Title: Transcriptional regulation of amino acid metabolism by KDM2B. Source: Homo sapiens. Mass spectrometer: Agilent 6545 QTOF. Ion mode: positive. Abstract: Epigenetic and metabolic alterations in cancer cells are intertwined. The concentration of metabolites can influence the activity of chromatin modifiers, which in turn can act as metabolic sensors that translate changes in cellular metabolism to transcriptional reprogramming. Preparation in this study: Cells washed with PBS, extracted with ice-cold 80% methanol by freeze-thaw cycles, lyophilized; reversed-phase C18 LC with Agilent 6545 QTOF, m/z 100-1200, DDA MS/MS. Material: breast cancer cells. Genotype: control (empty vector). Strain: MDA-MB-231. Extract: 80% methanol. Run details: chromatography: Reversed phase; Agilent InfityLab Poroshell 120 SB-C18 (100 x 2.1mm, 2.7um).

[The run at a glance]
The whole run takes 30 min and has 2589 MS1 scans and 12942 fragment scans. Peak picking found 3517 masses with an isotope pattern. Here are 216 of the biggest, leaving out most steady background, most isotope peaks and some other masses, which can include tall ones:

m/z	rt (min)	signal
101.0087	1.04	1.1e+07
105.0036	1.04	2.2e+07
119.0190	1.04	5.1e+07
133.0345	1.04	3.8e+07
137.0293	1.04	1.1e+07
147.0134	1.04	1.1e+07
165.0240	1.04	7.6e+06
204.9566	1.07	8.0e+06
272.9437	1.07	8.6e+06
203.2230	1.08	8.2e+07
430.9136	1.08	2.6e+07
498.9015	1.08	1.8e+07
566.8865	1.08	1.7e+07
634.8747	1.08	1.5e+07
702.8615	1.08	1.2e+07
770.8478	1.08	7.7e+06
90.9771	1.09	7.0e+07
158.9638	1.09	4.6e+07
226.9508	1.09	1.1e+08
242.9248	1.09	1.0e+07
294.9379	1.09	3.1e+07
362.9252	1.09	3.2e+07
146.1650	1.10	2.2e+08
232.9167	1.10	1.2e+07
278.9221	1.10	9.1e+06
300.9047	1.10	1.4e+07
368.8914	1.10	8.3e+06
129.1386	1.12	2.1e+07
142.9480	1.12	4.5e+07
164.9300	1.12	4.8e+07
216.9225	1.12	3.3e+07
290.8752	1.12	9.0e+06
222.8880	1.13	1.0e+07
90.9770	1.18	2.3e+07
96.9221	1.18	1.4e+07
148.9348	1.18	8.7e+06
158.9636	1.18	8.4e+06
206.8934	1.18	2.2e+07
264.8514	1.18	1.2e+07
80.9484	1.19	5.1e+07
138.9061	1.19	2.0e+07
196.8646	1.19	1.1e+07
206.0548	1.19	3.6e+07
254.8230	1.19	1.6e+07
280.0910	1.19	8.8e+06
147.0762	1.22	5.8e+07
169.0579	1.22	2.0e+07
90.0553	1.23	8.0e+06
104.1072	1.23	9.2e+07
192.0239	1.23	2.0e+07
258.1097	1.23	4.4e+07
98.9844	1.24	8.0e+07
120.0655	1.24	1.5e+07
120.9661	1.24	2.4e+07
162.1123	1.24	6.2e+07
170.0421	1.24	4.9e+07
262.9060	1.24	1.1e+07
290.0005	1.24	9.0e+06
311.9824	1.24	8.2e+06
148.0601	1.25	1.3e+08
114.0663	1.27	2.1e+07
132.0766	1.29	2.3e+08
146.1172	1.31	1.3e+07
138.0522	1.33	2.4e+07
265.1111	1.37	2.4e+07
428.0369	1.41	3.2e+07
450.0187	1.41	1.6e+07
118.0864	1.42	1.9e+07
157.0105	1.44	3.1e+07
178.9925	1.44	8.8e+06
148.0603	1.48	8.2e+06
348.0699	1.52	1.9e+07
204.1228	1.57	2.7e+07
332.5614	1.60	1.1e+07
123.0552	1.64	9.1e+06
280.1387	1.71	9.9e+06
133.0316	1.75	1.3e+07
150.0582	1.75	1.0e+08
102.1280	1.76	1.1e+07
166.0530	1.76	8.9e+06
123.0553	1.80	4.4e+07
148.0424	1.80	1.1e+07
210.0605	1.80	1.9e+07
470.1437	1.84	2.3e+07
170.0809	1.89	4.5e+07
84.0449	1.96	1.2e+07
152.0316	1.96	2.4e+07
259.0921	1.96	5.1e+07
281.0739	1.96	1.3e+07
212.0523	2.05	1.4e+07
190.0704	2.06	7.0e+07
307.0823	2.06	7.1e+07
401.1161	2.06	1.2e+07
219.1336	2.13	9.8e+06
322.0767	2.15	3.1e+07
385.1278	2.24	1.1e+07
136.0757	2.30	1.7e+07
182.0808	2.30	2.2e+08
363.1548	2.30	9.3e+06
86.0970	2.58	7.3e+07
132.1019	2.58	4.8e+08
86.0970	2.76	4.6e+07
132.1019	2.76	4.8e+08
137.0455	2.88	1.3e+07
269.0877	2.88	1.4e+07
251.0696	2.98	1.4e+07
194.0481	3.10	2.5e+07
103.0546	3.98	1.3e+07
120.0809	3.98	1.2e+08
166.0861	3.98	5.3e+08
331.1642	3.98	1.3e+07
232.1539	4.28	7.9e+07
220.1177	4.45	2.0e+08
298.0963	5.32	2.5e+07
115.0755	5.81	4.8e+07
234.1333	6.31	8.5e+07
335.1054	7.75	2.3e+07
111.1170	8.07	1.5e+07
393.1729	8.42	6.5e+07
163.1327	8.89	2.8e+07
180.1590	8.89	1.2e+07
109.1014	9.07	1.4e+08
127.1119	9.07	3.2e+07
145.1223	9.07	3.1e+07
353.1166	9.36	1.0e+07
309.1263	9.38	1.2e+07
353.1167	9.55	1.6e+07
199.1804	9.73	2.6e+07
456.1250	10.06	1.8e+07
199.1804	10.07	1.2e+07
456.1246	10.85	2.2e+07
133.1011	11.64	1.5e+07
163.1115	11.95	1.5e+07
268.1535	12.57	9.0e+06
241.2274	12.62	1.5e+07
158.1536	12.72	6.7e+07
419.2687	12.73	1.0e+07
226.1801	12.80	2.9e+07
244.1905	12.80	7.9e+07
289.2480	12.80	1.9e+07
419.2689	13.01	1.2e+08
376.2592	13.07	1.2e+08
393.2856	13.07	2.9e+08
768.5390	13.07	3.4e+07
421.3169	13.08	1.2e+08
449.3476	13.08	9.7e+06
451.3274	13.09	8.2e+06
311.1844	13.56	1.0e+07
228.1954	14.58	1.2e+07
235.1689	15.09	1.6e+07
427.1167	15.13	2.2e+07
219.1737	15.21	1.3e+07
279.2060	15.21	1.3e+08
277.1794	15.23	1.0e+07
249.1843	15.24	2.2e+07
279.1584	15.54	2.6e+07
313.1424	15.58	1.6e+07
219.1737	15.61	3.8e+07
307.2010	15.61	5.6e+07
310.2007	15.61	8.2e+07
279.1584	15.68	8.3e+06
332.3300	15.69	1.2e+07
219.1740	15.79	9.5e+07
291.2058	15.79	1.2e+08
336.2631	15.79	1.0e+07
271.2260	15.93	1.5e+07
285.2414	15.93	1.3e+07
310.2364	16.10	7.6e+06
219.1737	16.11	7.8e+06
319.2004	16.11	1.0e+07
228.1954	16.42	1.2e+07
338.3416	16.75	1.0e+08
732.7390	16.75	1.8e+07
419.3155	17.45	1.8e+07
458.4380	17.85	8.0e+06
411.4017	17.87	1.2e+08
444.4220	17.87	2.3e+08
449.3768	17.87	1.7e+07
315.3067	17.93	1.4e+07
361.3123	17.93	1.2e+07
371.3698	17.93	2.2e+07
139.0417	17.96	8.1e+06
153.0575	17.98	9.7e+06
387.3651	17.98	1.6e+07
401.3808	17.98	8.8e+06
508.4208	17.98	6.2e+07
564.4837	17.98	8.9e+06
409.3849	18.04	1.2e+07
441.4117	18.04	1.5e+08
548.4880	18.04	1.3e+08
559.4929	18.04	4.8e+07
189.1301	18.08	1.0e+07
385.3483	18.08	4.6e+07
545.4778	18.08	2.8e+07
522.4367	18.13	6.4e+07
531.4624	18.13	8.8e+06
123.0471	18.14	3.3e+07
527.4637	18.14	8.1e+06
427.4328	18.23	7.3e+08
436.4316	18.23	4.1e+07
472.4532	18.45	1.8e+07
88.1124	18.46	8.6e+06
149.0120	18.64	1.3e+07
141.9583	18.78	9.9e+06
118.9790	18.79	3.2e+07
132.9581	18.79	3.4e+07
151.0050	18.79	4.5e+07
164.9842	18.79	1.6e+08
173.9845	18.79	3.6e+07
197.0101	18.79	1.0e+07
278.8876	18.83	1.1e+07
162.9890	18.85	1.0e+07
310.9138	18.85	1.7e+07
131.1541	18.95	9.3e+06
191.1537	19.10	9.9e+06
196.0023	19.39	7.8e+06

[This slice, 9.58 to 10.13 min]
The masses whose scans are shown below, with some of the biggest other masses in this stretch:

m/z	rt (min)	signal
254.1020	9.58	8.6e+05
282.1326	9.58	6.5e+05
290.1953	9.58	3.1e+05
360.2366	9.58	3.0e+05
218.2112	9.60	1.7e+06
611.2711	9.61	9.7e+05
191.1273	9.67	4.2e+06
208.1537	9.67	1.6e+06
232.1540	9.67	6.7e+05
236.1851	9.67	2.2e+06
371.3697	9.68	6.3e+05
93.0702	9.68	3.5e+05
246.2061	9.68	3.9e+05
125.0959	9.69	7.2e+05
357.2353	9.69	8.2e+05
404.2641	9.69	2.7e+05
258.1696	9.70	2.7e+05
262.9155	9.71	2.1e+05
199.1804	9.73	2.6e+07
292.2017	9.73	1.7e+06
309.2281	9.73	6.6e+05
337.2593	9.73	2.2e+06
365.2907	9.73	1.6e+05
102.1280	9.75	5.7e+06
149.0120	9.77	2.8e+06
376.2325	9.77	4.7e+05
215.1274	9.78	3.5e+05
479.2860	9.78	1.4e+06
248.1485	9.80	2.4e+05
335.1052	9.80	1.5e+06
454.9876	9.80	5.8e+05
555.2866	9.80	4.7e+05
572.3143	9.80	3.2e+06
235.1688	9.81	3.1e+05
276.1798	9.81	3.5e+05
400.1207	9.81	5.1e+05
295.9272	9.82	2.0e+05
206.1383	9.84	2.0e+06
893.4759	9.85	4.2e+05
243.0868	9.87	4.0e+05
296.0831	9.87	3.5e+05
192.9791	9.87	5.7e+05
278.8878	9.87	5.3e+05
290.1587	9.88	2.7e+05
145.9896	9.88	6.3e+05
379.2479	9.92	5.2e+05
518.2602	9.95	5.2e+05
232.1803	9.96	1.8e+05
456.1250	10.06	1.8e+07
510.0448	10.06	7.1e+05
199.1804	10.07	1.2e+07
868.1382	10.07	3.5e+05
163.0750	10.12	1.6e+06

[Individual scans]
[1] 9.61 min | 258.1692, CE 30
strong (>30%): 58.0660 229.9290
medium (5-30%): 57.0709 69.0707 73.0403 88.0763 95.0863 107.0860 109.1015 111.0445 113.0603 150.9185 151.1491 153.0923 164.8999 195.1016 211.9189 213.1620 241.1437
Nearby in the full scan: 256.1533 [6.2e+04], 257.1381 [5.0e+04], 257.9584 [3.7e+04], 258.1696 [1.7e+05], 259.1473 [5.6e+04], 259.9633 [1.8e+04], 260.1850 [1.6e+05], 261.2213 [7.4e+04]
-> Best ion formula, uncertain: C13H24NO4+. Estimated probability 0.80.
Annotated peaks:
- 57.0709 C4H9+
- 58.0660 C3H8N+
- 69.0707 C5H9+ (C8H15NO4 lost)
- 88.0763 C4H10NO+ (C9H14O3 lost)
- 95.0863 C7H11+ (C6H13NO4 lost)
- 107.0860 C8H11+ (C5H13NO4 lost)
- 109.1015 C8H13+ (C5H11NO4 lost)
- 111.0445 C6H7O2+ (C7H17NO2 lost)
- 113.0603 C6H9O2+ (C7H15NO2 lost)
- 151.1491 C11H19+ (C2H5NO4 lost)
- 153.0923 C9H13O2+ (C4H11NO2 lost)
- 195.1016 C11H15O3+
- 241.1437 C13H21O4+ (NH3 lost)

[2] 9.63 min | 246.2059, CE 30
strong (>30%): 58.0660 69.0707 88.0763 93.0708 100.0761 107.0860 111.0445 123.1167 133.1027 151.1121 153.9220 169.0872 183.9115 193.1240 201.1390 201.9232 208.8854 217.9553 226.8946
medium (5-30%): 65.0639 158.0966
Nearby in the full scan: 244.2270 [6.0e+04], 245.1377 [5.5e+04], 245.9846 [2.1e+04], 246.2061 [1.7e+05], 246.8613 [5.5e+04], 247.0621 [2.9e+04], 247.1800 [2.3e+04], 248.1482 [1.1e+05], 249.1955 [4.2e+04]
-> Best ion formula, uncertain: C13H28NO3+.

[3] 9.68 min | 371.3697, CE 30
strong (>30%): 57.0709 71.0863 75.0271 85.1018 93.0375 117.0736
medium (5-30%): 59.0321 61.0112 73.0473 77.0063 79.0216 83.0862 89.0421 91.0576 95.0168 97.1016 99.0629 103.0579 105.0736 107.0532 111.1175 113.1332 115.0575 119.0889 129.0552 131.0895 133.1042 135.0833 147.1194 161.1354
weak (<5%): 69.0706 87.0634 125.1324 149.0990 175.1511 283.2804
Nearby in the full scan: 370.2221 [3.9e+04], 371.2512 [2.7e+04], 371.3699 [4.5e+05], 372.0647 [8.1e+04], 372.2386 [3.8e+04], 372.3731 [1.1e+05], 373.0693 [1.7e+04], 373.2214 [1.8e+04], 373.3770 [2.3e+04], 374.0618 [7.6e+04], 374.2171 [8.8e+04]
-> Small ions: 129.0552 C6H9O3+, 113.1332 C8H17+, 111.1175 C8H15+, 97.1016 C7H13+, 85.1018 C6H13+, 83.0862 C6H11+, 71.0863 C5H11+.

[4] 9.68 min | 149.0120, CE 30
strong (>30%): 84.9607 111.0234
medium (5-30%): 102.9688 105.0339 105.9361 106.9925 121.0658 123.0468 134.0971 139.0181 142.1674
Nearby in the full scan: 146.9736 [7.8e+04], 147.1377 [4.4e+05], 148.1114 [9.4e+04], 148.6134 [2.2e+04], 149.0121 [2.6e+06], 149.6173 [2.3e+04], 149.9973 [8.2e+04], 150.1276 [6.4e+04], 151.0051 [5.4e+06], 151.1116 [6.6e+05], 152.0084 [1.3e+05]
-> Unknown.

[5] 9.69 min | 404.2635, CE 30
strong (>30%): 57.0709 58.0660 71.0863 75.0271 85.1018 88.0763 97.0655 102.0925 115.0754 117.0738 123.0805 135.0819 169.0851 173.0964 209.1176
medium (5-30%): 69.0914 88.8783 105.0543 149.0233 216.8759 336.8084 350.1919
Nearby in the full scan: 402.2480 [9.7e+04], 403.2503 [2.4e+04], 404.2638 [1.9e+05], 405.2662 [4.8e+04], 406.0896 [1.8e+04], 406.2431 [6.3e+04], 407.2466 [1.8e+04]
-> Best ion formula, uncertain: C20H38NO7+. A better scan would help confirm this. Estimated probability 0.77.
Annotated peaks:
- 57.0709 C4H9+
- 58.0660 C3H8N+
- 71.0863 C5H11+
- 85.1018 C6H13+
- 88.0763 C4H10NO+
- 97.0655 C6H9O+
- 102.0925 C5H12NO+
- 105.0543 C4H9O3+
- 115.0754 C6H11O2+
- 123.0805 C8H11O+
- 135.0819 C9H11O+
- 149.0233 C8H5O3+
- 173.0964 C12H13O+
- 209.1176 C12H17O3+

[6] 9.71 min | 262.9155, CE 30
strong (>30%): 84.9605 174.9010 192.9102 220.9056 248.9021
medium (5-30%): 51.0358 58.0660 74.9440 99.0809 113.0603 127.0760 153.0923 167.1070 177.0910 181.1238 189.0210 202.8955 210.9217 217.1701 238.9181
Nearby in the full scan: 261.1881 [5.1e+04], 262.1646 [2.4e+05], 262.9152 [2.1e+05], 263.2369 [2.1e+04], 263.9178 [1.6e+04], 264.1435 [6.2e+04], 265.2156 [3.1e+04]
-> Reads as inorganic or metal-containing ion. Estimated probability 0.80. The spectrum may be mixed.

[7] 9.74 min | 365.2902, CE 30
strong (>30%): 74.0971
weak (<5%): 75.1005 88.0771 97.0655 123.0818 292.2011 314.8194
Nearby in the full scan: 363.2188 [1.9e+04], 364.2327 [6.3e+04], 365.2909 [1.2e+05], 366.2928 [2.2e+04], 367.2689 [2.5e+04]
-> Small ions: 74.0971 C4H12N+. Candidate ion formulas, none certain: C20H37N4O2+, score 0.48.

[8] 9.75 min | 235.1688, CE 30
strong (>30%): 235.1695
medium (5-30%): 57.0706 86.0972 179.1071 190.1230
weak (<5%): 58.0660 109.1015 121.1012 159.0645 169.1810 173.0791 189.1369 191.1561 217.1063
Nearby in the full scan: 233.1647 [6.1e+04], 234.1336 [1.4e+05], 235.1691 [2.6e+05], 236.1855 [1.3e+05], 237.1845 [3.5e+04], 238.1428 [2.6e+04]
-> Neutral losses: C4H8 to 179.1071. Small ions: 121.1012 C9H13+, 109.1015 C8H13+, 86.0972 C5H12N+, 57.0706 C4H9+. Commonly read as 86.0972 (leucine or isoleucine immonium), though other structures fit.

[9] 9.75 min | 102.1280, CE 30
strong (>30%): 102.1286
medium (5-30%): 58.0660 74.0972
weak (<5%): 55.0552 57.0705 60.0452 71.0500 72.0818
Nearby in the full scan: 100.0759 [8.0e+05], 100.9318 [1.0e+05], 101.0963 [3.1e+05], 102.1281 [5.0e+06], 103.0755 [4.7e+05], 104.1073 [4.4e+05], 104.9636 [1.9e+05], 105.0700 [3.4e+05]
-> Likely Triethylamine, CCN(CC)CC (C6H15N, [M+H]+). Estimated probability 0.77. Likely class: Organonitrogen compounds.
Candidates for C6H15N [M+H]+, with the chance of each:
- Triethylamine, CCN(CC)CC, p=0.77
- not listed, p=0.23
Annotated peaks:
- 57.0705 C4H9+ (C2H7N lost)
- 58.0660 C3H8N+ (C3H8 lost)
- 72.0818 C4H10N+ (C2H6 lost)
- 74.0972 C4H12N+ (C2H4 lost)
- 102.1286 precursor

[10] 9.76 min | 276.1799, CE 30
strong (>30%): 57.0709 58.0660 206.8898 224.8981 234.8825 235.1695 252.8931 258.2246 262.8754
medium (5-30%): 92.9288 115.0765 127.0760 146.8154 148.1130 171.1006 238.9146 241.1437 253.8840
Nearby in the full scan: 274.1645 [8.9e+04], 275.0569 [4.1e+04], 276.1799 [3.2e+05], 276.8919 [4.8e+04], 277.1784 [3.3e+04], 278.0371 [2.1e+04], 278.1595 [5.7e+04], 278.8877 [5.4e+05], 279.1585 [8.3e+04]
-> Best ion formula, uncertain: C13H26NO5+. A better scan would help confirm this. Some main peaks are unassigned, so the spectrum may be mixed.

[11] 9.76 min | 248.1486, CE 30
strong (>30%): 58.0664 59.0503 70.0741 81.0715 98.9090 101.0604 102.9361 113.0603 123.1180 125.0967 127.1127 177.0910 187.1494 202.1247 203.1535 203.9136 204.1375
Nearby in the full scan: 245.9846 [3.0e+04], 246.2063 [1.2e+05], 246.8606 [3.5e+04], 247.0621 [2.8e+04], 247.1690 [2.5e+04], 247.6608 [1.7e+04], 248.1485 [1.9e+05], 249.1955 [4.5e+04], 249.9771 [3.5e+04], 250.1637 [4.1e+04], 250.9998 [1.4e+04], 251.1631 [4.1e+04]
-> Best ion formula, uncertain: C11H22NO5+. A better scan would help confirm this.

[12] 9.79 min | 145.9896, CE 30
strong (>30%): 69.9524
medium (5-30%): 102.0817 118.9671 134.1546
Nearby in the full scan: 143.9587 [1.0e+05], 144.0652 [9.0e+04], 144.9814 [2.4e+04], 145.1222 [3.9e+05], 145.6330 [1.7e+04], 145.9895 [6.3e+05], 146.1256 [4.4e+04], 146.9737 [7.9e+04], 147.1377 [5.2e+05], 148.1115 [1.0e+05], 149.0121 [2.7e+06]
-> Reads as inorganic or metal-containing ion. Estimated probability 0.65.

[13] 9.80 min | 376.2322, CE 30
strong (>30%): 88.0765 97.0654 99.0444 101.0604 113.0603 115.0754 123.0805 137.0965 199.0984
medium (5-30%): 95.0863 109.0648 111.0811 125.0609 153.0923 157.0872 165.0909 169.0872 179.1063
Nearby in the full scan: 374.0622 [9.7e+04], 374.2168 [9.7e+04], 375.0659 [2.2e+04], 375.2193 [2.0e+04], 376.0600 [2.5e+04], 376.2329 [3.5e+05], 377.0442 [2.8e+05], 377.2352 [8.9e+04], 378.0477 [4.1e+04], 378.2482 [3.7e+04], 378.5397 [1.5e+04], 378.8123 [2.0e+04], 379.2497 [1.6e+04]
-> Ion formula C18H34NO7+; adduct and structure open. Estimated probability 0.96.
Annotated peaks:
- 95.0863 C7H11+
- 97.0654 C6H9O+
- 99.0444 C5H7O2+
- 101.0604 C5H9O2+
- 109.0648 C7H9O+
- 111.0811 C7H11O+
- 113.0603 C6H9O2+
- 115.0754 C6H11O2+
- 123.0805 C8H11O+
- 125.0609 C7H9O2+
- 137.0965 C9H13O+
- 153.0923 C9H13O2+
- 157.0872 C8H13O3+
- 165.0909 C10H13O2+
- 169.0872 C9H13O3+

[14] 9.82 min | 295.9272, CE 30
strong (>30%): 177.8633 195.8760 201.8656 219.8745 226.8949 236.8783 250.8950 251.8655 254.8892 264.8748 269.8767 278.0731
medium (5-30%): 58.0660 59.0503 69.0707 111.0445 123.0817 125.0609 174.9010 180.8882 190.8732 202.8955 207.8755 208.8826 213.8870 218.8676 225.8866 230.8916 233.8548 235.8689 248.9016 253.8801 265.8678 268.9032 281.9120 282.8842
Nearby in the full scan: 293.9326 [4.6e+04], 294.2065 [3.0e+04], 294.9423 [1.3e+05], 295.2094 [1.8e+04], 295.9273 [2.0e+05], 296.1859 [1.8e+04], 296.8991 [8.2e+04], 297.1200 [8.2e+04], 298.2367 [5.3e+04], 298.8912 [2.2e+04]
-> Reads as inorganic or metal-containing ion. Estimated probability 0.80.

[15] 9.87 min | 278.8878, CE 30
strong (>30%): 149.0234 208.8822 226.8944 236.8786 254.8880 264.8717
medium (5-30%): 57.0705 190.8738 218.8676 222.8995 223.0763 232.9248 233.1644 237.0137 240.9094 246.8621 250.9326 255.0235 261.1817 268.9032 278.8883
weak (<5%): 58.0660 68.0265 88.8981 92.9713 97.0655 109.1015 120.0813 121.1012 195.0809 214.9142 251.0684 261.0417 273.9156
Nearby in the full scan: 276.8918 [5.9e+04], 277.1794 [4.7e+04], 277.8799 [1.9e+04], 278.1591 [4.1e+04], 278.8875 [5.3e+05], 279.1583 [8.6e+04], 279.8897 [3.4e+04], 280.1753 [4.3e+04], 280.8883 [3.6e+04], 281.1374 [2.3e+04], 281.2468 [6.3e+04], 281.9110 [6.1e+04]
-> Reads as inorganic or metal-containing ion. Estimated probability 0.80.

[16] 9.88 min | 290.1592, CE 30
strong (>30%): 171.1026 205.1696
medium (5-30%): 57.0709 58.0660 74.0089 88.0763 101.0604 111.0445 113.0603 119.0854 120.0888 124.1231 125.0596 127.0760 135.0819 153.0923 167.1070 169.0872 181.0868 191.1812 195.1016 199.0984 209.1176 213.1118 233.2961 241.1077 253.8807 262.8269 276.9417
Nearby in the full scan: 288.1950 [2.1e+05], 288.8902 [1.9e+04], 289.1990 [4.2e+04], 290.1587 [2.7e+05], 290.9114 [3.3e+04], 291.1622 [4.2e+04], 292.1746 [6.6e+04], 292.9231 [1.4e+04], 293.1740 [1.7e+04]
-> C13H24NO6+; most likely C13H20O6 as [M+NH4]+. No structure assigned. Estimated probability 0.94.
Annotated peaks:
- 57.0709 C4H9+
- 101.0604 C5H9O2+ (C8H15NO4 lost)
- 111.0445 C6H7O2+ (C7H17NO4 lost)
- 113.0603 C6H9O2+ (C7H15NO4 lost)
- 119.0854 C9H11+
- 125.0596 C7H9O2+ (C6H15NO4 lost)
- 127.0760 C7H11O2+ (C6H13NO4 lost)
- 135.0819 C9H11O+
- 153.0923 C9H13O2+ (C4H11NO4 lost)
- 167.1070 C10H15O2+ (C3H9NO4 lost)
- 169.0872 C9H13O3+ (C4H11NO3 lost)
- 171.1026 C9H15O3+ (C4H9NO3 lost)
- 181.0868 C10H13O3+
- 195.1016 C11H15O3+
- 209.1176 C12H17O3+
- 241.1077 C12H17O5+

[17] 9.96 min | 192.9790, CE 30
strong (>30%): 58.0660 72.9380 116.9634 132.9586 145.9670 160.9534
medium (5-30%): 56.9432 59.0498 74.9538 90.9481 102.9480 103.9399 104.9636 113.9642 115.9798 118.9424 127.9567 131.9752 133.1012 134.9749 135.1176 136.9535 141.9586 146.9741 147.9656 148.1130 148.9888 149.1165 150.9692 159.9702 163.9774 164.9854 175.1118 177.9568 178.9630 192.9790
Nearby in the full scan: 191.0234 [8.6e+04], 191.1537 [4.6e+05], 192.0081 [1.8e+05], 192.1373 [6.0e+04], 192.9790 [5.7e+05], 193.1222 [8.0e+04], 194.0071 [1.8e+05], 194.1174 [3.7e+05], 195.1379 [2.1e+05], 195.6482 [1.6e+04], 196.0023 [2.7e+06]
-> Reads as inorganic or metal-containing ion. Estimated probability 0.80.

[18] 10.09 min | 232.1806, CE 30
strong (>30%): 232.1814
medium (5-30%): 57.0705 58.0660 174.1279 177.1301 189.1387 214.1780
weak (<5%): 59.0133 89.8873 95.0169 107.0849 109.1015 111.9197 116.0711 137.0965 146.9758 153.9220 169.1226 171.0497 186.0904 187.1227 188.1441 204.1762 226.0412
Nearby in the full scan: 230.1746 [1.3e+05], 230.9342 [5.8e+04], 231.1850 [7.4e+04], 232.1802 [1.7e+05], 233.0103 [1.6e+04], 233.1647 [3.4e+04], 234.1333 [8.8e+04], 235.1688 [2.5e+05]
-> Small ions: 174.1279 C12H16N+, 109.1015 C8H13+, 57.0705 C4H9+.

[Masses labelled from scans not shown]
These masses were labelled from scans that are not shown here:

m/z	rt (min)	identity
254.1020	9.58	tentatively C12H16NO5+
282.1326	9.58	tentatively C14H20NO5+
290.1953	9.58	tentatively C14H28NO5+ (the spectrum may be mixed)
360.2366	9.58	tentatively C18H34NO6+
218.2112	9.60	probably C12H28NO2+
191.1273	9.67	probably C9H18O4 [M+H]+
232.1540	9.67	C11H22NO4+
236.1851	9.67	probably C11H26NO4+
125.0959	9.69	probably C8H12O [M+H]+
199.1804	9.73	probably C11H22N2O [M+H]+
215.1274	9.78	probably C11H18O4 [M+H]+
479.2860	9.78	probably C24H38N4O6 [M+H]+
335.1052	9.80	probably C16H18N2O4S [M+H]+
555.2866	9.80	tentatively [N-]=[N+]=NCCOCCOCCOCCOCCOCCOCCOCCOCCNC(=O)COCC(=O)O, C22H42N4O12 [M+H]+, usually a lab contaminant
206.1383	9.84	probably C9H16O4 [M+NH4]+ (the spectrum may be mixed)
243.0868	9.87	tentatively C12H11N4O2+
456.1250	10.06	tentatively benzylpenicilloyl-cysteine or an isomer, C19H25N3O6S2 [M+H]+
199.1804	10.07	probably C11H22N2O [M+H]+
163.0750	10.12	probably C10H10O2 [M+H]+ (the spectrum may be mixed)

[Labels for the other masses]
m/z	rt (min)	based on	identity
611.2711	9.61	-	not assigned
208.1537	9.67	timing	probably [M+NH4]+ of the molecule that gives 191.1273 (C9H18O4)
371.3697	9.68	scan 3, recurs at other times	not assigned (perhaps background, or a peak's tail)
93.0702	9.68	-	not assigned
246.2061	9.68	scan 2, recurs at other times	tentatively C13H28NO3+ (perhaps background, or a peak's tail)
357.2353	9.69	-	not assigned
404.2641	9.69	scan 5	tentatively C20H38NO7+
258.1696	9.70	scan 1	tentatively C13H24NO4+
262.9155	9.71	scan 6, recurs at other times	probably an inorganic or metal-containing ion (perhaps background, or a peak's tail)
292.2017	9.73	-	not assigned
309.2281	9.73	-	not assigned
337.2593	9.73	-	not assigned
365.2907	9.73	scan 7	not assigned
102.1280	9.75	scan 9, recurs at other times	likely Triethylamine, C6H15N [M+H]+, usually a lab contaminant (perhaps background, or a peak's tail)
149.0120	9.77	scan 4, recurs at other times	not assigned (perhaps background, or a peak's tail)
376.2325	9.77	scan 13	C18H34NO7+
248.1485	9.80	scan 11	tentatively C11H22NO5+
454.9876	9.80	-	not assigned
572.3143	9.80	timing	probably [M+NH4]+ of the molecule that gives 555.2866 (C22H42N4O12), usually a lab contaminant
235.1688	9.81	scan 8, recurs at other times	not assigned (perhaps background, or a peak's tail)
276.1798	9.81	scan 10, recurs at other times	tentatively C13H26NO5+ (the spectrum may be mixed) (perhaps background, or a peak's tail)
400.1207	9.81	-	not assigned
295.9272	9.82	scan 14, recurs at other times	probably an inorganic or metal-containing ion (perhaps background, or a peak's tail)
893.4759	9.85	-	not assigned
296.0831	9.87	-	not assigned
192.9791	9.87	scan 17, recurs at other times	probably an inorganic or metal-containing ion (perhaps background, or a peak's tail)
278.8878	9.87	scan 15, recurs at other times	probably an inorganic or metal-containing ion (perhaps background, or a peak's tail)
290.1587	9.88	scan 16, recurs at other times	probably C13H20O6 [M+NH4]+ (perhaps background, or a peak's tail)
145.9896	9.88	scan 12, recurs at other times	probably an inorganic or metal-containing ion (perhaps background, or a peak's tail)
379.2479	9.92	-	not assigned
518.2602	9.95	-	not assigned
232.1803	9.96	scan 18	not assigned
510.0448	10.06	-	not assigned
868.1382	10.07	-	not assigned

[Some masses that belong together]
- At 9.67 min, 2 masses probably come from one molecule, C9H18O4: 191.1273 [M+H]+ and 208.1537 [M+NH4]+.
- At 9.80 min, 2 masses probably come from one molecule, tentatively [N-]=[N+]=NCCOCCOCCOCCOCCOCCOCCOCCOCCNC(=O)COCC(=O)O (C22H42N4O12), usually a lab contaminant: 555.2866 [M+H]+ and 572.3143 [M+NH4]+.